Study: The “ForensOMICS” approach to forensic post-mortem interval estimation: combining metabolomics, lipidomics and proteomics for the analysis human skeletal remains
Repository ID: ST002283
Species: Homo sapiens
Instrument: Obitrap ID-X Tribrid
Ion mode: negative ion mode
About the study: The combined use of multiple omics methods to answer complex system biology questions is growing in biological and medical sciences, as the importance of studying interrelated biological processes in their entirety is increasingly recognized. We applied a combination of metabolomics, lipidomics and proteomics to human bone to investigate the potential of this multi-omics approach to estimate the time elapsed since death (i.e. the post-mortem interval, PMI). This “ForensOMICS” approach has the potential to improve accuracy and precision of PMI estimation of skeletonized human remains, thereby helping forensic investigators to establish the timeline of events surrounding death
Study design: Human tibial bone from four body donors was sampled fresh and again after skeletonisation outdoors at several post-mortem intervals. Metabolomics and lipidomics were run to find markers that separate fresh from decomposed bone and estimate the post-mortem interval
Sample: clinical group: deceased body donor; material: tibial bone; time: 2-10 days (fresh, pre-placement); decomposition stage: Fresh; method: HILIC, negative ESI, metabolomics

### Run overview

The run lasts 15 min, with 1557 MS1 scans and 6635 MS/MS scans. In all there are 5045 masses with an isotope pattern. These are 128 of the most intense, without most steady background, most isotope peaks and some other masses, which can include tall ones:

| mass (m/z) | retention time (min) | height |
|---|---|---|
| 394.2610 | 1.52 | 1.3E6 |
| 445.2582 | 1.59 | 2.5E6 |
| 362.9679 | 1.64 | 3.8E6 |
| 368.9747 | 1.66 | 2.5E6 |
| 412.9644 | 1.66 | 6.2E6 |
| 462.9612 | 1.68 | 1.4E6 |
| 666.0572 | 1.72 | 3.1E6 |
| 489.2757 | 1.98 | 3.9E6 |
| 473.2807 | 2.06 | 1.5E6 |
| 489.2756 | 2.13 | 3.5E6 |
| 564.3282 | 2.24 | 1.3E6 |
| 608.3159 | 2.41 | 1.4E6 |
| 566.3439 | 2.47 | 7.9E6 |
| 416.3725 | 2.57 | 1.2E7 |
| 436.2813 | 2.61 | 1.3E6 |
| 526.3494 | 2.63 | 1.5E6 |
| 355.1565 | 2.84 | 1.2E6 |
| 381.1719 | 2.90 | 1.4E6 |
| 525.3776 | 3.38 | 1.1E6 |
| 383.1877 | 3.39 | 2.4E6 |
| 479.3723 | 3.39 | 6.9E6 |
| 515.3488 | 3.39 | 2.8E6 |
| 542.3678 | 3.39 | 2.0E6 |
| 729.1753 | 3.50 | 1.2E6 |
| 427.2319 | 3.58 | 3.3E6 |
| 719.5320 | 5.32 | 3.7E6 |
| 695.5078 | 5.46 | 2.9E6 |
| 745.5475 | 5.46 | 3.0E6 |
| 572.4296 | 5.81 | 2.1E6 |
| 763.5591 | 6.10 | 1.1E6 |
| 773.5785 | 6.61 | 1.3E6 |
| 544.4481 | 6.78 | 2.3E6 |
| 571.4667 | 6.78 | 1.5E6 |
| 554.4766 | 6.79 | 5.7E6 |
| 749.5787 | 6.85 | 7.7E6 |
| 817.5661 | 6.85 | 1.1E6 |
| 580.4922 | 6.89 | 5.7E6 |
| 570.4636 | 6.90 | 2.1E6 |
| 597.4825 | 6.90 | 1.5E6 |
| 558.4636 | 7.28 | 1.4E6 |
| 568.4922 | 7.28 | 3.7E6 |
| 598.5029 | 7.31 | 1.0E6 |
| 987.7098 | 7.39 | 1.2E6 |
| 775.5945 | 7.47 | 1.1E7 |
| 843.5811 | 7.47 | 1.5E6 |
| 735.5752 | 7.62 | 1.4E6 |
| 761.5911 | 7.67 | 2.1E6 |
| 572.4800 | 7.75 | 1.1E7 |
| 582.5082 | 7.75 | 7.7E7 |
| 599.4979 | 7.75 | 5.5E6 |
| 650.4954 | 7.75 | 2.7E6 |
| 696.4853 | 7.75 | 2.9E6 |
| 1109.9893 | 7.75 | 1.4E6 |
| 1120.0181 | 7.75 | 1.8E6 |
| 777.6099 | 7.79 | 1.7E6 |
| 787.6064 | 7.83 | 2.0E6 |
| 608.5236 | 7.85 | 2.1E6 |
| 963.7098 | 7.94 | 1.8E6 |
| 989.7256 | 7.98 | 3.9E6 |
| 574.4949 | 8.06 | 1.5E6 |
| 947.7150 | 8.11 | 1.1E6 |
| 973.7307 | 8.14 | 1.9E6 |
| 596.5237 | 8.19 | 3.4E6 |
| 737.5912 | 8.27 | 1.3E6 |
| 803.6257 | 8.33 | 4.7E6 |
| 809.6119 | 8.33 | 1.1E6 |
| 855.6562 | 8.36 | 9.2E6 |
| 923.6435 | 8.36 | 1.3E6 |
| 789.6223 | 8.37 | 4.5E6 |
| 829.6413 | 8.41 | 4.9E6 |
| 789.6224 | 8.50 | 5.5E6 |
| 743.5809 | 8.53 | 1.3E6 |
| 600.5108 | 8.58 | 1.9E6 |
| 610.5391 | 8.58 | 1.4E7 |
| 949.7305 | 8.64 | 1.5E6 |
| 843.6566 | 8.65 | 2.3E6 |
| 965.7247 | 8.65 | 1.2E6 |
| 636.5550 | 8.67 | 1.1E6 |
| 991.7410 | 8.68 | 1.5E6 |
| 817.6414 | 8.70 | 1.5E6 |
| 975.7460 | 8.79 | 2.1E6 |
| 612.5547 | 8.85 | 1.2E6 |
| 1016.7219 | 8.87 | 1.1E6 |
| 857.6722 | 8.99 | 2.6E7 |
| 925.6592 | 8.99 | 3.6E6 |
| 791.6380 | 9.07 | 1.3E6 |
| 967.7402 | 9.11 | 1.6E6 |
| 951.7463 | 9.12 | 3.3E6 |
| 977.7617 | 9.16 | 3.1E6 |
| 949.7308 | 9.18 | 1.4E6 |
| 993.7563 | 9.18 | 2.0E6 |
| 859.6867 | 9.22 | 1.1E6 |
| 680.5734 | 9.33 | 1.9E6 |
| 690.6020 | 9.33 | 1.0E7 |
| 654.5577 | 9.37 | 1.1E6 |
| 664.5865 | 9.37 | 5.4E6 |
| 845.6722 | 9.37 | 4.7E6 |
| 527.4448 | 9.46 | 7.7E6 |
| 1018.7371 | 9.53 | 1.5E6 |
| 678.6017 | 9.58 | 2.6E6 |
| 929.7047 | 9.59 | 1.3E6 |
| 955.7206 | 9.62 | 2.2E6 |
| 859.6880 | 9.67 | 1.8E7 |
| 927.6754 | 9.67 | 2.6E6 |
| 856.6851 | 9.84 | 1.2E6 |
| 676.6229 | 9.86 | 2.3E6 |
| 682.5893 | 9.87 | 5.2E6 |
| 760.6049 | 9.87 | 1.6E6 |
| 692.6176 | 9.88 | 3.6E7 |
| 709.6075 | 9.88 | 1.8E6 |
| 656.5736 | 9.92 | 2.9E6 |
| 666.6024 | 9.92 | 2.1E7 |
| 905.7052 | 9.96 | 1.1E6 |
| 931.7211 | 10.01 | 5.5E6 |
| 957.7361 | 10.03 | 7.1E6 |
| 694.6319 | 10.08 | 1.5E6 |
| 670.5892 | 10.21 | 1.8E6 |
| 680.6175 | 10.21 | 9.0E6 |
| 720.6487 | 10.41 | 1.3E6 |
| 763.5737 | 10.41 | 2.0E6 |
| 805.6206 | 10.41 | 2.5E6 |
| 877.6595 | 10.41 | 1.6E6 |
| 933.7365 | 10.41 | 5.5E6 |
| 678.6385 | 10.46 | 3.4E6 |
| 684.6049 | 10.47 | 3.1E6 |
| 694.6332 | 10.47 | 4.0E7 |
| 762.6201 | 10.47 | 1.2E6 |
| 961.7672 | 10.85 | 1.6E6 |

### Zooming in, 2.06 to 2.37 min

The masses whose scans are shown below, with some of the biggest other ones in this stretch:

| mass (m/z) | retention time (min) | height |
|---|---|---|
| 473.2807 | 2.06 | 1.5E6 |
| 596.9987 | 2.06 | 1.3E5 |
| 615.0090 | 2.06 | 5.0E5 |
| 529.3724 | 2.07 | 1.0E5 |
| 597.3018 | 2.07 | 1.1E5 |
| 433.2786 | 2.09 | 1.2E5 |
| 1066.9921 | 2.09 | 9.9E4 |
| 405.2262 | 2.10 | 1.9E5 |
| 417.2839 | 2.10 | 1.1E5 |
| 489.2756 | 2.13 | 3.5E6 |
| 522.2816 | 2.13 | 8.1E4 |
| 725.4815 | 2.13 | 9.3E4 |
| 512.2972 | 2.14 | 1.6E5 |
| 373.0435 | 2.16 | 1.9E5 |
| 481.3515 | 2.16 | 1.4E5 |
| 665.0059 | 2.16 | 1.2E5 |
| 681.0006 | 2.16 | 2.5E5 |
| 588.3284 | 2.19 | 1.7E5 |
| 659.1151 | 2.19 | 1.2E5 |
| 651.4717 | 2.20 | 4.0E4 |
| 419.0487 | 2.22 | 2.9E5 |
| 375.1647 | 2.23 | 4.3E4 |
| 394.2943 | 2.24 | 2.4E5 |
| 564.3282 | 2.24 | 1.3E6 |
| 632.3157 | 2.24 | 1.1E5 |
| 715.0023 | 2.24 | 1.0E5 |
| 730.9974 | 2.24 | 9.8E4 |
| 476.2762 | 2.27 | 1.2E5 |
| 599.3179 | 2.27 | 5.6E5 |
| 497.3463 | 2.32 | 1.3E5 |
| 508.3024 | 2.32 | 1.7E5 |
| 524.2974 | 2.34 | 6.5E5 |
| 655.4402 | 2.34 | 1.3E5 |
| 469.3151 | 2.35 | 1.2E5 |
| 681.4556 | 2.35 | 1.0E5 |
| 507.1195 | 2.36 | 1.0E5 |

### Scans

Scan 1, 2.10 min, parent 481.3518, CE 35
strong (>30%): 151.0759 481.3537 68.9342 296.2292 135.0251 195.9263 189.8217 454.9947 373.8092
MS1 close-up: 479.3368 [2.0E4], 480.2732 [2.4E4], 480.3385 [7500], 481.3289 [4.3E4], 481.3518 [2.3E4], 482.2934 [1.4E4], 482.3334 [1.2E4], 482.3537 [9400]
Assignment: Ion formula C28H49O6-; adduct and structure open. This scan alone may not settle the call. Some main peaks are unassigned, so the spectrum may be mixed. The spectrum may be mixed.

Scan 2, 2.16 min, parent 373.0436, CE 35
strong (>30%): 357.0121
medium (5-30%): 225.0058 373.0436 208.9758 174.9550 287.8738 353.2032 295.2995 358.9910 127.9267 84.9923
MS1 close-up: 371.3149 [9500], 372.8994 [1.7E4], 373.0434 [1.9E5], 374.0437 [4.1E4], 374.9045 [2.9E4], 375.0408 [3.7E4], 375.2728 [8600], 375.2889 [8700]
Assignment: Tentative formulas, best first: C12H13N4O8S- 0.12.

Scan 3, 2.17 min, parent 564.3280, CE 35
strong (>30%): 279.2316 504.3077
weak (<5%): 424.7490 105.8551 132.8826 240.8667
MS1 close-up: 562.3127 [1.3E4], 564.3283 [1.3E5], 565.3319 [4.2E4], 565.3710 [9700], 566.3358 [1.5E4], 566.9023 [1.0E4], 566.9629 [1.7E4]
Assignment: Lipid: LPC 18:2 (C26H50NO7P, [M+HCOO]-). Double-bond position and branching are not determined.
Peak formulas, by exact mass: 279.2316 C18H31O2-; 504.3077 C25H47NO7P- (C2H4O2 lost)

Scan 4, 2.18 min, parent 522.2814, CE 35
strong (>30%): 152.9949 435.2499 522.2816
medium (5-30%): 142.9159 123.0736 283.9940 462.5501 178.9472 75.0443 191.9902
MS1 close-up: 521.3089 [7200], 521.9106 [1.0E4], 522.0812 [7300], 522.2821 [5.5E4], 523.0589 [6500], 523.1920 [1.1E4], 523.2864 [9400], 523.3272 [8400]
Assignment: Probably LPS 18:1, C24H46NO9P, as [M-H]-.
Peak formulas, by exact mass: 75.0443 C3H7O2-; 152.9949 C3H6O5P-; 191.9902 CH7NO8P-; 435.2499 C21H40O7P- (C3H5NO2 lost); 522.2816 C24H45NO9P- (precursor)

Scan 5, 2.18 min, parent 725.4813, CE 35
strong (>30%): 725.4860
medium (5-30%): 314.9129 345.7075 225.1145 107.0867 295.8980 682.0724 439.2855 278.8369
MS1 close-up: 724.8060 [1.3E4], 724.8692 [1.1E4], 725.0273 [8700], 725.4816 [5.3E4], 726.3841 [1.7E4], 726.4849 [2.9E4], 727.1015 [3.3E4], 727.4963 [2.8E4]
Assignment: Tentative composition C38H68F3O9-. Another ion of the same compound would help confirm this.

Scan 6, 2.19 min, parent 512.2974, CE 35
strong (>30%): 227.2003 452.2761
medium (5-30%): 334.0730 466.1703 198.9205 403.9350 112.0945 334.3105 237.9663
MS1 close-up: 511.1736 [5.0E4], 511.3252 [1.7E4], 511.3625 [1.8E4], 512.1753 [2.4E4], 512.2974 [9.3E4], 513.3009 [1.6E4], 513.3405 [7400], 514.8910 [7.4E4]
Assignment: Fragments are those of a lysophosphatidylcholine. Mass fits LPC 14:0, C22H46NO7P, as [M+HCOO]-. Branching and the place of the chain on the backbone are not determined.
Peak formulas, by exact mass: 227.2003 C14H27O2-; 334.3105 C22H40NO-; 452.2761 C21H43NO7P- (C2H4O2 lost)

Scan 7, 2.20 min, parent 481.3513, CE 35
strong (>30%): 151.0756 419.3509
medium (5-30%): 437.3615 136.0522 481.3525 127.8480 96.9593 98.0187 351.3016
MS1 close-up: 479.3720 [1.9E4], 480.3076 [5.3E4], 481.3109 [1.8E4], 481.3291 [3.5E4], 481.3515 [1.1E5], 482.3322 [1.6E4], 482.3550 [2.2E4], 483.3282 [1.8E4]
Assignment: Ion C28H49O6-, likely [M-H]- of C28H50O6; structure open.
Peak formulas, by exact mass: 151.0756 C9H11O2-; 351.3016 C26H39-; 419.3509 C27H47O3- (CH2O3 lost); 437.3615 C27H49O4- (CO2 lost); 481.3525 C28H49O6- (precursor)

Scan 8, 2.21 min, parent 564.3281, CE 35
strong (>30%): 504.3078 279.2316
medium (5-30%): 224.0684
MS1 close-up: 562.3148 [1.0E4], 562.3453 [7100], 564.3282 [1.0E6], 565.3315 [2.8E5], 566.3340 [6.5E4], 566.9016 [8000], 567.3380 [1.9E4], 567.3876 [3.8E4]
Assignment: LPC 18:2, C26H50NO7P, [M+HCOO]-; lysophosphatidylcholine by its class-specific fragments.
Peak formulas, by exact mass: 224.0684 C7H15NO5P-; 279.2316 C18H31O2-; 504.3078 C25H47NO7P- (C2H4O2 lost)

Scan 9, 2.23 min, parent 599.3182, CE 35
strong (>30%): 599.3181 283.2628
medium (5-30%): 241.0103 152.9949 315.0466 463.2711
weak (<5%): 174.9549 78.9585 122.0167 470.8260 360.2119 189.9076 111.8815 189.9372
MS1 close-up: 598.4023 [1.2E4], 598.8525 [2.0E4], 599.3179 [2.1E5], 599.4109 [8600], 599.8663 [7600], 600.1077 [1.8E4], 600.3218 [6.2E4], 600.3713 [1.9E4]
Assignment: Fragments are those of a lysophosphatidylinositol. Mass fits LPI 18:0, C27H53O12P, as [M-H]-. The spectrum gives chain length, not branching or attachment site.
Peak formulas, by exact mass: 78.9585 O3P-; 152.9949 C3H6O5P-; 241.0103 C6H10O8P-; 283.2628 C18H35O2-; 463.2711 C26H39O7-; 599.3181 C27H52O12P- (precursor)

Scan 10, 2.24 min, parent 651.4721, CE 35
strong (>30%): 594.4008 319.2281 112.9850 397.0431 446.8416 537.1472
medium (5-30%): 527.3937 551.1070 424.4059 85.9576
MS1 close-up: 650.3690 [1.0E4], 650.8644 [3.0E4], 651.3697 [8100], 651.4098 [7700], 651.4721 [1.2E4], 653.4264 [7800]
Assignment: Tentative composition C33H68N2O8P-. This scan alone may not settle the call. The spectrum may be mixed.

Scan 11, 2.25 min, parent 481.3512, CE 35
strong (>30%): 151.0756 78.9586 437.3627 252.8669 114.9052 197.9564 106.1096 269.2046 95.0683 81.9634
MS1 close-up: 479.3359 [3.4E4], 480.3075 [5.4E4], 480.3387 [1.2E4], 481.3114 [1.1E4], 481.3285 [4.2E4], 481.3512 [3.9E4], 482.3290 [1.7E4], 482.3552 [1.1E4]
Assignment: Ion formula C28H49O6-; adduct and structure open. This scan alone may not settle the call. Some main peaks are unassigned, so the spectrum may be mixed. The spectrum may be mixed.

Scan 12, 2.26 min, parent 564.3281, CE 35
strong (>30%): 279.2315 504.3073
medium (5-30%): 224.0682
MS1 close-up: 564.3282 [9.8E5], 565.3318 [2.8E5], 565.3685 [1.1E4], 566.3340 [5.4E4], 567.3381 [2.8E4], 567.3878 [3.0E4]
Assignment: lysophosphatidylcholine; LPC 18:2; C26H50NO7P; [M+HCOO]-. Double-bond position and branching are not determined.
Peak formulas, by exact mass: 224.0682 C7H15NO5P-; 279.2315 C18H31O2-; 504.3073 C25H47NO7P- (C2H4O2 lost)

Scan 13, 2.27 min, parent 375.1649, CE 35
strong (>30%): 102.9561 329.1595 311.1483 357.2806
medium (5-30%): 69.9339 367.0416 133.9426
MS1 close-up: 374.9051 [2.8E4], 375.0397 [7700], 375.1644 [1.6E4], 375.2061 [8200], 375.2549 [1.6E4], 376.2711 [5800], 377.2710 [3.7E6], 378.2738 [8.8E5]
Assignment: Tentative composition C17H27O9-. Some main peaks are unassigned, so the spectrum may be mixed. The spectrum may be mixed.

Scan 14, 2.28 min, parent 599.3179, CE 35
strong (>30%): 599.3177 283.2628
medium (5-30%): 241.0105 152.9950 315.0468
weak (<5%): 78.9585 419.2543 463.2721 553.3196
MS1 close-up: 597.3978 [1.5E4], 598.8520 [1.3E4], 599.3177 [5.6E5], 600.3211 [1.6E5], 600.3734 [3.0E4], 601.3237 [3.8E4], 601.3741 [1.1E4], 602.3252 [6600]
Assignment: Level 3: LPI 18:0 | C27H53O12P | [M-H]-.
Peak formulas, by exact mass: 78.9585 O3P-; 152.9950 C3H6O5P-; 241.0105 C6H10O8P-; 283.2628 C18H35O2-; 419.2543 C21H40O6P-; 463.2721 C26H39O7-; 599.3177 C27H52O12P- (precursor)

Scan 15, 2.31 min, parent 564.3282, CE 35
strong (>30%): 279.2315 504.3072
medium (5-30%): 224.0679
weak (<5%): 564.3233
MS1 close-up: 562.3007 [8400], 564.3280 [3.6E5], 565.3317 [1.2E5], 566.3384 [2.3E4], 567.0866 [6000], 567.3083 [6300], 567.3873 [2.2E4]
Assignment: Fragments are those of a lysophosphatidylcholine. Mass fits LPC 18:2, C26H50NO7P, as [M+HCOO]-. Double-bond position and branching are not determined.
Peak formulas, by exact mass: 224.0679 C7H15NO5P-; 279.2315 C18H31O2-; 504.3072 C25H47NO7P- (C2H4O2 lost); 564.3233 C27H51NO9P- (precursor)

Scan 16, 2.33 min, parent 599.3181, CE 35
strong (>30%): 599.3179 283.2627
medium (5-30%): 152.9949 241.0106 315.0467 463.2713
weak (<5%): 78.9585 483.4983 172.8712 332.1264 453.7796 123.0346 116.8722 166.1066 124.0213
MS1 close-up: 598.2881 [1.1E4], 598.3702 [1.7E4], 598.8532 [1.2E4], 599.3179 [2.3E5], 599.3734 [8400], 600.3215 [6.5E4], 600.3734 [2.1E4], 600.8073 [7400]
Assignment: [M-H]- of LPI 18:0, C27H53O12P (rule-based lipid annotation).
Peak formulas, by exact mass: 78.9585 O3P-; 152.9949 C3H6O5P-; 241.0106 C6H10O8P-; 283.2627 C18H35O2-; 463.2713 C26H39O7-; 599.3179 C27H52O12P- (precursor)

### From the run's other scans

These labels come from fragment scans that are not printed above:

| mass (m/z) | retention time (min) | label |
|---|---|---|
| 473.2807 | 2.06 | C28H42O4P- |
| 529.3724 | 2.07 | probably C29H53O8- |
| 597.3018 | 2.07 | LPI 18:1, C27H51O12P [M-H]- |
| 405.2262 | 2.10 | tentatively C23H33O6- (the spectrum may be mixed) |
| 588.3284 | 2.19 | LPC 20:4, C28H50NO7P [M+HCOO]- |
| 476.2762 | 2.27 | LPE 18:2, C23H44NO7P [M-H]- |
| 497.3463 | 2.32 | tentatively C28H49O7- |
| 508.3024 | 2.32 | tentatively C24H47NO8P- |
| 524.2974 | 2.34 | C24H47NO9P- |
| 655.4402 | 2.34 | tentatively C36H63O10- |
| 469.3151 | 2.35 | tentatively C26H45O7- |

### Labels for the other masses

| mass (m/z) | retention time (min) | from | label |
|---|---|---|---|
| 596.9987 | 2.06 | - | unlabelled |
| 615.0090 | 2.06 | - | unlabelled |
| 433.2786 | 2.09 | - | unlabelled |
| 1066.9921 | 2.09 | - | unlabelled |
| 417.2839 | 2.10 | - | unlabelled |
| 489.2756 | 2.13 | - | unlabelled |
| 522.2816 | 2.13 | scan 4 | likely LPS 18:1, C24H46NO9P [M-H]- |
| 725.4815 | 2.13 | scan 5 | tentatively C38H68F3O9- |
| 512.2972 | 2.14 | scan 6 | LPC 14:0, C22H46NO7P [M+HCOO]- |
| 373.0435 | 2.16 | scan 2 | unlabelled |
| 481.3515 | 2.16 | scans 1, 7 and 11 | probably C28H50O6 [M-H]- |
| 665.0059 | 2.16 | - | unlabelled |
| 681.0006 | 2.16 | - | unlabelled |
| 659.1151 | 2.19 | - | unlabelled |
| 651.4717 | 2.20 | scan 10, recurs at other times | tentatively C33H68N2O8P- (the spectrum may be mixed) (perhaps background, or a peak's tail) |
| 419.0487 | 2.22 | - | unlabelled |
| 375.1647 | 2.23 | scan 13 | tentatively C17H27O9- (the spectrum may be mixed) |
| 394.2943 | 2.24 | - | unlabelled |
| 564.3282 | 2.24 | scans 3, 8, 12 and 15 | LPC 18:2, C26H50NO7P [M+HCOO]- |
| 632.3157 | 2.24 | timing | probably [M+HCOO+HCOONa]- of the molecule that gives 564.3282 (LPC 18:2) |
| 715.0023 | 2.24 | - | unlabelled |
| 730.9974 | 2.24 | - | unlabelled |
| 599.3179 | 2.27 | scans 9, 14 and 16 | LPI 18:0, C27H53O12P [M-H]- |
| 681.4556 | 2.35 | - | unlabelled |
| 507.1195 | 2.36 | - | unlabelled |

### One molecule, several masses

- At 2.24 min, 2 masses probably come from one molecule, LPC 18:2 (C26H50NO7P): 564.3282 [M+HCOO]- and 632.3157 [M+HCOO+HCOONa]-.